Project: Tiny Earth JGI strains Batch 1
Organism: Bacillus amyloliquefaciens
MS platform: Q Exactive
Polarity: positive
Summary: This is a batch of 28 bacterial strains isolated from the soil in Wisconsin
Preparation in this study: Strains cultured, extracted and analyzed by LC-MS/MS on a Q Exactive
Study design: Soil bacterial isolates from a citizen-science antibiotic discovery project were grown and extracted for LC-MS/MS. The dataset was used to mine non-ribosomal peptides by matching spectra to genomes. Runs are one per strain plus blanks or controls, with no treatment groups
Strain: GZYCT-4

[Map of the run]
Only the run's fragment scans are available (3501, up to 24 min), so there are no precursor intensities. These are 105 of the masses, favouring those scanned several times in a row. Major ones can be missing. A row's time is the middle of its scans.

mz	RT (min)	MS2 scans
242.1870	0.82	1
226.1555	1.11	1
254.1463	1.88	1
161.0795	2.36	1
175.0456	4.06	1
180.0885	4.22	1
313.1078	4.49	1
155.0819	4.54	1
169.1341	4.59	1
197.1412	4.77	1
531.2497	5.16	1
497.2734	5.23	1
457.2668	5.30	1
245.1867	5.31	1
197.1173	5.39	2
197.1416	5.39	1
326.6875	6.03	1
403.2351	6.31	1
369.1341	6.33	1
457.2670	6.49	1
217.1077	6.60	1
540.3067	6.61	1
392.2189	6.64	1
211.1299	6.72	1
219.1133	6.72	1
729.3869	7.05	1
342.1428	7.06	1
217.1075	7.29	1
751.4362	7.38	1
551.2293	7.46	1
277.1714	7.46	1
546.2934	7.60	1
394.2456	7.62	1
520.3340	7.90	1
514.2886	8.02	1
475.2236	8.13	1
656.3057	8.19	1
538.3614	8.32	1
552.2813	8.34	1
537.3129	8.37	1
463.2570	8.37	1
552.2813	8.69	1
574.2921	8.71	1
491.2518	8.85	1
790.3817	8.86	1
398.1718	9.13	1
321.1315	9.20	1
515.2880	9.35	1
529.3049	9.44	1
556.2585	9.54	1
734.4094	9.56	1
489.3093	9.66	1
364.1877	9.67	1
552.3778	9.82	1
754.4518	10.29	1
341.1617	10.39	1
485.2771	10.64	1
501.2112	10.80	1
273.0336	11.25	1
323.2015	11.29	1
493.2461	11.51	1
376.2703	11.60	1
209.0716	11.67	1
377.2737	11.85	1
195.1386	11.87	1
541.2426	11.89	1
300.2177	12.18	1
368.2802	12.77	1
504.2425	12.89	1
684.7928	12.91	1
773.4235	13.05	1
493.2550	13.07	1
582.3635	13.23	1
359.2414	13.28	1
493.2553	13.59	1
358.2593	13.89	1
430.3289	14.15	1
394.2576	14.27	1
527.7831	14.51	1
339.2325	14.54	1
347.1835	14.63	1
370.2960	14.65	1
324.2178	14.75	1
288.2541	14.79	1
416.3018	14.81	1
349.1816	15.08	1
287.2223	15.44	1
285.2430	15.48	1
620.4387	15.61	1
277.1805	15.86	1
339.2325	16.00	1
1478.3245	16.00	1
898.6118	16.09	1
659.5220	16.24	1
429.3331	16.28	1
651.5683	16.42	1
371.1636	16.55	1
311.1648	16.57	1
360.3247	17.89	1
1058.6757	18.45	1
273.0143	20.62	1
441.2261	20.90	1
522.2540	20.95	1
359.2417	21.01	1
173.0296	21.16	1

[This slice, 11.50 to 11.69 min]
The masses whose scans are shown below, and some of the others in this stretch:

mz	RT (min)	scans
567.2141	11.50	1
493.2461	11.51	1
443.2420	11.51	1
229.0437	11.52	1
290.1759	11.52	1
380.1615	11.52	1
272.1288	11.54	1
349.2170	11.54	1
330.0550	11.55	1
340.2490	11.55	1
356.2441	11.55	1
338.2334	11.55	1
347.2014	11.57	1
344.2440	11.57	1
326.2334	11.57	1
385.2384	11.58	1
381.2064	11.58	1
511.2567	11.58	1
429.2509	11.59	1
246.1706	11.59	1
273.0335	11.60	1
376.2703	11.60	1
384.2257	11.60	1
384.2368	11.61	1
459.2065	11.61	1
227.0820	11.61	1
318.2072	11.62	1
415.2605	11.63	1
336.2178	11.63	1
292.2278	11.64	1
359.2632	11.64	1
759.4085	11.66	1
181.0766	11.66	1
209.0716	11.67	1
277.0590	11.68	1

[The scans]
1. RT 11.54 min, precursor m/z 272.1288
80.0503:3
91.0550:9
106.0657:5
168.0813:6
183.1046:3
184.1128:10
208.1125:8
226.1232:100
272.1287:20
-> Ion C16H18NO3+, likely [M+H]+ of C16H17NO3; structure open.
Peak formulas, by exact mass: m/z 91.0550 C7H7+; m/z 106.0657 C7H8N+; m/z 168.0813 C12H10N+; m/z 184.1128 C13H14N+; m/z 208.1125 C15H14N+; m/z 226.1232 C15H16NO+; m/z 272.1287 precursor

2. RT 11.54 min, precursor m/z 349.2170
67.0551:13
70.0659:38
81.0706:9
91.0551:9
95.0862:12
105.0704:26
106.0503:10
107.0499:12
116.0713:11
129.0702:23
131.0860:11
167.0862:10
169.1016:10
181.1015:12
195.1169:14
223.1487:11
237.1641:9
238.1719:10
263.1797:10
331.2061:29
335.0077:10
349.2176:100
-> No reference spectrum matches. No confident formula. Losses from the precursor: H2O to 331.2061. Small ions: 169.1016 C13H13+, 131.0860 C10H11+, 129.0702 C10H9+, 116.0713 C5H10NO2+, 107.0499 C7H7O+, 106.0503 C3H8NO3+, 105.0704 C8H9+, 95.0862 C7H11+, 81.0706 C6H9+.

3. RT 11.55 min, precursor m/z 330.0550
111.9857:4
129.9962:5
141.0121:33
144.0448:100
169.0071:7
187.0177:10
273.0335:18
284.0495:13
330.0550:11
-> [M+H]+ of C15H11N3O4S, probably Indolokine A3, O=C(O)CNC(=O)c1csc(C(=O)c2c[nH]c3ccccc23)n1. Class: Carboxylic acids and derivatives.
Peak formulas, by exact mass: m/z 129.9962 C4H4NO2S+; m/z 141.0121 C5H5N2OS+; m/z 144.0448 C9H6NO+; m/z 169.0071 C6H5N2O2S+; m/z 273.0335 C13H9N2O3S+; m/z 284.0495 C14H10N3O2S+; m/z 330.0550 precursor
Candidates for C15H11N3O4S [M+H]+, with the chance of each: Indolokine A3, O=C(O)CNC(=O)c1csc(C(=O)c2c[nH]c3ccccc23)n1 (79%); something else (21%)

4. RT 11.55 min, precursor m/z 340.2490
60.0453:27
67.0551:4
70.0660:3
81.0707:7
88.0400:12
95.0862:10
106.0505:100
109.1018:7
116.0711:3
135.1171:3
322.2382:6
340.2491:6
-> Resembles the [M+H-H2O]+ spectrum of 3-hydroxyhexadecanoyl serine (CCCCCCCCCCCCCC(O)CC(=O)NC(CO)C(=O)O, m/z 342.2639); the precursor differs by -H2. Ion formula C19H34NO4+. The link is tentative.
Peak formulas, by exact mass: m/z 60.0453 C2H6NO+; m/z 67.0551 C5H7+; m/z 70.0660 C4H8N+; m/z 81.0707 C6H9+; m/z 88.0400 C3H6NO2+; m/z 95.0862 C7H11+; m/z 106.0505 C3H8NO3+; m/z 109.1018 C8H13+; m/z 116.0711 C5H10NO2+; m/z 135.1171 C10H15+; m/z 322.2382 C19H32NO3+; m/z 340.2491 precursor

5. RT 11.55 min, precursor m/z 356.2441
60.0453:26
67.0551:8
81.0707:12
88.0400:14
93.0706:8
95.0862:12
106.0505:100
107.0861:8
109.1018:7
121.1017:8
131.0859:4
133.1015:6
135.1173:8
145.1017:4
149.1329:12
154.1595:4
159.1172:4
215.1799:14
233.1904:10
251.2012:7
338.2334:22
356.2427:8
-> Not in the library, but it fragments like 3-hydroxyhexadecanoyl serine (CCCCCCCCCCCCCC(O)CC(=O)NC(CO)C(=O)O) offset by -4.0313 = -H4. Likely C19H33NO5, observed as [M+H]+. Probably four fewer hydrogens (two more double bonds or rings); the site is not known. The scaffold is a hypothesis.
Peak formulas, by exact mass: m/z 60.0453 C2H6NO+; m/z 67.0551 C5H7+; m/z 81.0707 C6H9+; m/z 88.0400 C3H6NO2+; m/z 93.0706 C7H9+; m/z 95.0862 C7H11+; m/z 106.0505 C3H8NO3+; m/z 107.0861 C8H11+; m/z 109.1018 C8H13+; m/z 121.1017 C9H13+; m/z 131.0859 C10H11+; m/z 133.1015 C10H13+; m/z 135.1173 C10H15+; m/z 145.1017 C11H13+; m/z 149.1329 C11H17+; m/z 159.1172 C12H15+; m/z 215.1799 C16H23+; m/z 233.1904 C16H25O+; m/z 338.2334 C19H32NO4+; m/z 356.2427 precursor

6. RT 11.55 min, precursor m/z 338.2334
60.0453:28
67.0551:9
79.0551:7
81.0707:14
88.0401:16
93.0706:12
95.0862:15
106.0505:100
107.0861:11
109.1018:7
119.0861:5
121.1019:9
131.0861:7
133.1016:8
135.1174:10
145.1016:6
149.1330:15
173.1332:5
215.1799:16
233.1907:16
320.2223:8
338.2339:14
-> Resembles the [M+H]+ spectrum of FA 16:3 amide of glutamic acid (m/z 380.2431); the precursor differs by -C2H2O. That gives C19H31NO4 ([M+H]+). The link is tentative.
Peak formulas, by exact mass: m/z 60.0453 C2H6NO+; m/z 67.0551 C5H7+; m/z 79.0551 C6H7+; m/z 81.0707 C6H9+; m/z 88.0401 C3H6NO2+; m/z 93.0706 C7H9+; m/z 95.0862 C7H11+; m/z 106.0505 C3H8NO3+; m/z 107.0861 C8H11+; m/z 109.1018 C8H13+; m/z 119.0861 C9H11+; m/z 121.1019 C9H13+; m/z 131.0861 C10H11+; m/z 133.1016 C10H13+; m/z 135.1174 C10H15+; m/z 145.1016 C11H13+; m/z 149.1330 C11H17+; m/z 173.1332 C13H17+; m/z 215.1799 C16H23+; m/z 233.1907 C16H25O+; m/z 338.2339 precursor

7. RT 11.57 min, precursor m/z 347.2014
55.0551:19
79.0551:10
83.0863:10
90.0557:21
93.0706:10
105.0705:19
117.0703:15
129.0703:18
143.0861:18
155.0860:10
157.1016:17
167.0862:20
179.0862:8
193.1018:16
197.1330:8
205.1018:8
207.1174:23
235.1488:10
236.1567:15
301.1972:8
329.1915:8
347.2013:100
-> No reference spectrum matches. No confident formula. Losses from the precursor: H2O to 329.1915, CH2O2 to 301.1972. Small ions: 157.1016 C12H13+, 155.0860 C12H11+, 143.0861 C11H11+, 129.0703 C10H9+, 117.0703 C9H9+, 105.0705 C8H9+, 93.0706 C7H9+, 90.0557 C3H8NO2+, 83.0863 C6H11+.

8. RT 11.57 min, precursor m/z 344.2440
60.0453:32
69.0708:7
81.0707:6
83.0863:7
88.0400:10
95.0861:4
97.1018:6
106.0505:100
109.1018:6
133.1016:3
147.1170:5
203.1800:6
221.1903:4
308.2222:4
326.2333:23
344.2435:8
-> Ion C18H34NO5+, likely [M+H]+ of C18H33NO5; structure open.
Peak formulas, by exact mass: m/z 60.0453 C2H6NO+; m/z 69.0708 C5H9+; m/z 81.0707 C6H9+; m/z 83.0863 C6H11+; m/z 88.0400 C3H6NO2+; m/z 97.1018 C7H13+; m/z 106.0505 C3H8NO3+; m/z 109.1018 C8H13+; m/z 147.1170 C11H15+; m/z 203.1800 C15H23+; m/z 221.1903 C15H25O+; m/z 326.2333 C18H32NO4+; m/z 344.2435 precursor

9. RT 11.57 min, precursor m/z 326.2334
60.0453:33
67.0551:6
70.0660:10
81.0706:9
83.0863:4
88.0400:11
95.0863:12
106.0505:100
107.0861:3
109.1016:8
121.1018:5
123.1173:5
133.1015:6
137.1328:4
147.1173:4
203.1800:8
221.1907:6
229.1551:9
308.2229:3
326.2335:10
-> Appears at about the same time as scan 8, and the two masses fit one molecule, C18H33NO5, as [M+H]+ there and [M+H-H2O]+ here. That would make the ion C18H32NO4+.
Peak formulas, by exact mass: m/z 60.0453 C2H6NO+; m/z 67.0551 C5H7+; m/z 70.0660 C4H8N+; m/z 81.0706 C6H9+; m/z 88.0400 C3H6NO2+; m/z 95.0863 C7H11+; m/z 106.0505 C3H8NO3+; m/z 109.1016 C8H13+; m/z 121.1018 C9H13+; m/z 123.1173 C9H15+; m/z 133.1015 C10H13+; m/z 137.1328 C10H17+; m/z 147.1173 C11H15+; m/z 203.1800 C15H23+; m/z 221.1907 C15H25O+; m/z 326.2335 precursor

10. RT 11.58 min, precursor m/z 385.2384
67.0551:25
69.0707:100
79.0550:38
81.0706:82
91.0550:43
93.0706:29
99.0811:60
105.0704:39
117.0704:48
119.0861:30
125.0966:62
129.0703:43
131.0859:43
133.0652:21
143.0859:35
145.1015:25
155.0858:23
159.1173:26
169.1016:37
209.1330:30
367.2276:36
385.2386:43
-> Ion formula C24H33O4+; adduct and structure open.
Peak formulas, by exact mass: m/z 67.0551 C5H7+; m/z 69.0707 C5H9+; m/z 79.0550 C6H7+; m/z 81.0706 C6H9+; m/z 91.0550 C7H7+; m/z 93.0706 C7H9+; m/z 99.0811 C6H11O+; m/z 105.0704 C8H9+; m/z 117.0704 C9H9+; m/z 119.0861 C9H11+; m/z 125.0966 C8H13O+; m/z 129.0703 C10H9+; m/z 131.0859 C10H11+; m/z 133.0652 C9H9O+; m/z 143.0859 C11H11+; m/z 145.1015 C11H13+; m/z 155.0858 C12H11+; m/z 159.1173 C12H15+; m/z 169.1016 C13H13+; m/z 209.1330 C16H17+; m/z 367.2276 C24H31O3+; m/z 385.2386 precursor

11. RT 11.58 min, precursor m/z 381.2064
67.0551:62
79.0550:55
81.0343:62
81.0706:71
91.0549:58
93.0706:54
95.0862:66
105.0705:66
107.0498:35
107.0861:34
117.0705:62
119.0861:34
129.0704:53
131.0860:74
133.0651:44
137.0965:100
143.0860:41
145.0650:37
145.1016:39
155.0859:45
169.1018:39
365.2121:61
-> Ion formula probably C24H29O4+.
Peak formulas, by exact mass: m/z 67.0551 C5H7+; m/z 79.0550 C6H7+; m/z 81.0343 C5H5O+; m/z 81.0706 C6H9+; m/z 91.0549 C7H7+; m/z 93.0706 C7H9+; m/z 95.0862 C7H11+; m/z 105.0705 C8H9+; m/z 107.0498 C7H7O+; m/z 107.0861 C8H11+; m/z 117.0705 C9H9+; m/z 119.0861 C9H11+; m/z 129.0704 C10H9+; m/z 131.0860 C10H11+; m/z 133.0651 C9H9O+; m/z 137.0965 C9H13O+; m/z 143.0860 C11H11+; m/z 145.0650 C10H9O+; m/z 145.1016 C11H13+; m/z 155.0859 C12H11+; m/z 169.1018 C13H13+

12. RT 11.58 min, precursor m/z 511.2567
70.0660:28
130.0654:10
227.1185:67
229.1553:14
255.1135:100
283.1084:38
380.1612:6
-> Ion C27H35N4O6+, likely [M+H]+ of C27H34N4O6; structure open.
Peak formulas, by exact mass: m/z 70.0660 C4H8N+; m/z 130.0654 C9H8N+; m/z 227.1185 C14H15N2O+; m/z 229.1553 C11H21N2O3+; m/z 255.1135 C15H15N2O2+; m/z 283.1084 C16H15N2O3+; m/z 380.1612 C21H22N3O4+

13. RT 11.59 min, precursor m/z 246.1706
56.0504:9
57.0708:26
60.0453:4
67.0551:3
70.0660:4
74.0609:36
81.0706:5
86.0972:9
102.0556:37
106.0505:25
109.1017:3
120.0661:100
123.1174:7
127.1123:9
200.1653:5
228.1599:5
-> Ion formula C12H24NO4+; adduct and structure open. Class: Carboxylic acids and derivatives.
Peak formulas, by exact mass: m/z 56.0504 C3H6N+; m/z 57.0708 C4H9+; m/z 60.0453 C2H6NO+; m/z 74.0609 C3H8NO+; m/z 81.0706 C6H9+; m/z 86.0972 C5H12N+; m/z 102.0556 C4H8NO2+; m/z 106.0505 C3H8NO3+; m/z 120.0661 C4H10NO3+; m/z 123.1174 C9H15+; m/z 127.1123 C8H15O+; m/z 200.1653 C11H22NO2+; m/z 228.1599 C12H22NO3+

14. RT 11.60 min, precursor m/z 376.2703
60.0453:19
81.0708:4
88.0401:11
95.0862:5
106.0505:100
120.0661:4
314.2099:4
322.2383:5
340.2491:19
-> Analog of 3-hydroxyhexadecanoyl serine (CCCCCCCCCCCCCC(O)CC(=O)NC(CO)C(=O)O); mass difference +15.9949, +O. Formula C19H37NO6, [M+H]+. Suggests an extra oxygen (hydroxylated or oxidized form). The scaffold is a hypothesis.
Peak formulas, by exact mass: m/z 60.0453 C2H6NO+; m/z 81.0708 C6H9+; m/z 88.0401 C3H6NO2+; m/z 95.0862 C7H11+; m/z 106.0505 C3H8NO3+; m/z 340.2491 C19H34NO4+

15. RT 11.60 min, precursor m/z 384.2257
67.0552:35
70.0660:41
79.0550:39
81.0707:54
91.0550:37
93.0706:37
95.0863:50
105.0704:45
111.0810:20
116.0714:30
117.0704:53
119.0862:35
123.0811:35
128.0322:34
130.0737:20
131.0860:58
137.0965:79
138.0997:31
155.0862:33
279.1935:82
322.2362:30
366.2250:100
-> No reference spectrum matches. No confident formula. Small ions: 155.0862 C12H11+, 137.0965 C9H13O+, 131.0860 C10H11+, 123.0811 C8H11O+, 119.0862 C9H11+, 117.0704 C9H9+, 116.0714 C5H10NO2+, 111.0810 C7H11O+, 105.0704 C8H9+, 95.0863 C7H11+, 93.0706 C7H9+, 91.0550 C7H7+, 79.0550 C6H7+.

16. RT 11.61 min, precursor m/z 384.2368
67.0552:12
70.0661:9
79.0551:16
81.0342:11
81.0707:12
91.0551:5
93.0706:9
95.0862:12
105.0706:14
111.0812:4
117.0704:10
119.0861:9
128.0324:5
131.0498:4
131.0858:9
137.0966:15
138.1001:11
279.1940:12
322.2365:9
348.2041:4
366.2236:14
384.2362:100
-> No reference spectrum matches. No confident formula. Small ions: 137.0966 C9H13O+, 131.0858 C10H11+, 119.0861 C9H11+, 117.0704 C9H9+, 111.0812 C7H11O+, 105.0706 C8H9+, 95.0862 C7H11+, 93.0706 C7H9+, 91.0551 C7H7+, 81.0342 C5H5O+.

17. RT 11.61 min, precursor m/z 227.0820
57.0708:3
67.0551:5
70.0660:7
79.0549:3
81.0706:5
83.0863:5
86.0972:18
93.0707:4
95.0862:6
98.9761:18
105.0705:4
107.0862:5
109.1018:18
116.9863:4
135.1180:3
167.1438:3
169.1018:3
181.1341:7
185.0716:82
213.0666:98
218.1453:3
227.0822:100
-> Ion C13H11N2O2+, likely [M+H]+ of C13H10N2O2; structure open.
Peak formulas, by exact mass: m/z 67.0551 C5H7+; m/z 185.0716 C11H9N2O+; m/z 213.0666 C12H9N2O2+; m/z 227.0822 precursor

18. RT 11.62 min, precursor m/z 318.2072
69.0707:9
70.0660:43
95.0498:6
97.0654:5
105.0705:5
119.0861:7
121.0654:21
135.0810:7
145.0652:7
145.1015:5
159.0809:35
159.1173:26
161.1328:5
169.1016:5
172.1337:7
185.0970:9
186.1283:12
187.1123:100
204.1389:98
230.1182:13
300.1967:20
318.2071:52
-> Ion formula C19H28NO3+; adduct and structure open.
Peak formulas, by exact mass: m/z 69.0707 C5H9+; m/z 70.0660 C4H8N+; m/z 95.0498 C6H7O+; m/z 97.0654 C6H9O+; m/z 105.0705 C8H9+; m/z 119.0861 C9H11+; m/z 121.0654 C8H9O+; m/z 135.0810 C9H11O+; m/z 145.0652 C10H9O+; m/z 145.1015 C11H13+; m/z 159.0809 C11H11O+; m/z 159.1173 C12H15+; m/z 161.1328 C12H17+; m/z 169.1016 C13H13+; m/z 172.1337 C9H18NO2+; m/z 185.0970 C13H13O+; m/z 186.1283 C13H16N+; m/z 187.1123 C13H15O+; m/z 204.1389 C13H18NO+; m/z 230.1182 C14H16NO2+; m/z 300.1967 C19H26NO2+; m/z 318.2071 precursor

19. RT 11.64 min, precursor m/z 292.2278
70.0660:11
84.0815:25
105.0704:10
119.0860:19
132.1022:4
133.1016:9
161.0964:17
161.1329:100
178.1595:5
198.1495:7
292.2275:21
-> Ion formula C18H30NO2+; adduct and structure open.
Peak formulas, by exact mass: m/z 70.0660 C4H8N+; m/z 84.0815 C5H10N+; m/z 105.0704 C8H9+; m/z 119.0860 C9H11+; m/z 133.1016 C10H13+; m/z 161.0964 C11H13O+; m/z 161.1329 C12H17+; m/z 178.1595 C12H20N+; m/z 198.1495 C11H20NO2+; m/z 292.2275 precursor

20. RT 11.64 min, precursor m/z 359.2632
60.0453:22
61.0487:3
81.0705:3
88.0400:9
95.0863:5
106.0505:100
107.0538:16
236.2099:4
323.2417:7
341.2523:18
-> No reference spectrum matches. No confident formula. Losses from the precursor: H2O to 341.2523. Small ions: 106.0505 C3H8NO3+, 88.0400 C3H6NO2+.

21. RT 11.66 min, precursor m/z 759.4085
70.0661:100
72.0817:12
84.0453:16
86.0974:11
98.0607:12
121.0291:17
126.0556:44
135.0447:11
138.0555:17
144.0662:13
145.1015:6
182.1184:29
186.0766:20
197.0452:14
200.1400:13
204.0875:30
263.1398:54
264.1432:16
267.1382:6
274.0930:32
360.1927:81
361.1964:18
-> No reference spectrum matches. No confident formula. Small ions: 145.1015 C11H13+, 144.0662 C6H10NO3+, 138.0555 C7H8NO2+, 126.0556 C6H8NO2+, 98.0607 C5H8NO+.

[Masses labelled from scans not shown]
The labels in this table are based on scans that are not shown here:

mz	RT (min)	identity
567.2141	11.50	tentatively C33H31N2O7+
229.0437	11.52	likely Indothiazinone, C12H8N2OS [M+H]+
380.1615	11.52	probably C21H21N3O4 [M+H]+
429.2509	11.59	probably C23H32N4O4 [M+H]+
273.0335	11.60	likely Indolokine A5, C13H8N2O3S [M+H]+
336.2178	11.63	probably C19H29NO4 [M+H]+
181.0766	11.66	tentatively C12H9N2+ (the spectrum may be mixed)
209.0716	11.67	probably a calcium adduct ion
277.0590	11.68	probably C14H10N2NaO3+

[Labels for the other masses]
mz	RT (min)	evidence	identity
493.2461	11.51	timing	probably [M+H-H2O]+ of the molecule that gives 511.2567 (C27H34N4O6)
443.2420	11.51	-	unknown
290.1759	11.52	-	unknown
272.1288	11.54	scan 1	probably C16H17NO3 [M+H]+
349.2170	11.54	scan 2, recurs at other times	unknown (perhaps background, or a peak's tail)
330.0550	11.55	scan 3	likely Indolokine A3, C15H11N3O4S [M+H]+
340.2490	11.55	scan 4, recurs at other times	C19H34NO4+ (perhaps background, or a peak's tail)
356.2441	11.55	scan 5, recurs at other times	probably C19H33NO5 [M+H]+ (perhaps background, or a peak's tail)
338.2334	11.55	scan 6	probably C19H31NO4 [M+H]+
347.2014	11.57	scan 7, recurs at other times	unknown (perhaps background, or a peak's tail)
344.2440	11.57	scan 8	probably C18H33NO5 [M+H]+
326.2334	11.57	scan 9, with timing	probably [M+H-H2O]+ of the molecule that gives 344.2440 (C18H33NO5)
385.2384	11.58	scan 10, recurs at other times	C24H33O4+ (perhaps background, or a peak's tail)
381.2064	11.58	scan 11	tentatively C24H29O4+
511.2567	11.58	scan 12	probably C27H34N4O6 [M+H]+
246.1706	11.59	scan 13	C12H24NO4+
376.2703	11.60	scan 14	probably C19H37NO6 [M+H]+
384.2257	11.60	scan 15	unknown
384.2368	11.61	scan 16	unknown
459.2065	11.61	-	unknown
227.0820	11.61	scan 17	probably C13H10N2O2 [M+H]+
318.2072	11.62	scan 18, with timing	probably [M+H-H2O]+ of the molecule that gives 336.2178 (C19H29NO4)
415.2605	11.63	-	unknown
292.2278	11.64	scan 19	C18H30NO2+
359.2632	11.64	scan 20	unknown
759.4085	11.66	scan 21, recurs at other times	unknown (perhaps background, or a peak's tail)

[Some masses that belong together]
- At 11.57 min, 2 masses probably come from one molecule, C18H33NO5: 344.2440 [M+H]+ and 326.2334 [M+H-H2O]+.
- At 11.58 min, 2 masses probably come from one molecule, C27H34N4O6: 511.2567 [M+H]+ and 493.2461 [M+H-H2O]+.
- At 11.63 min, 2 masses probably come from one molecule, C19H29NO4: 336.2178 [M+H]+ and 318.2072 [M+H-H2O]+.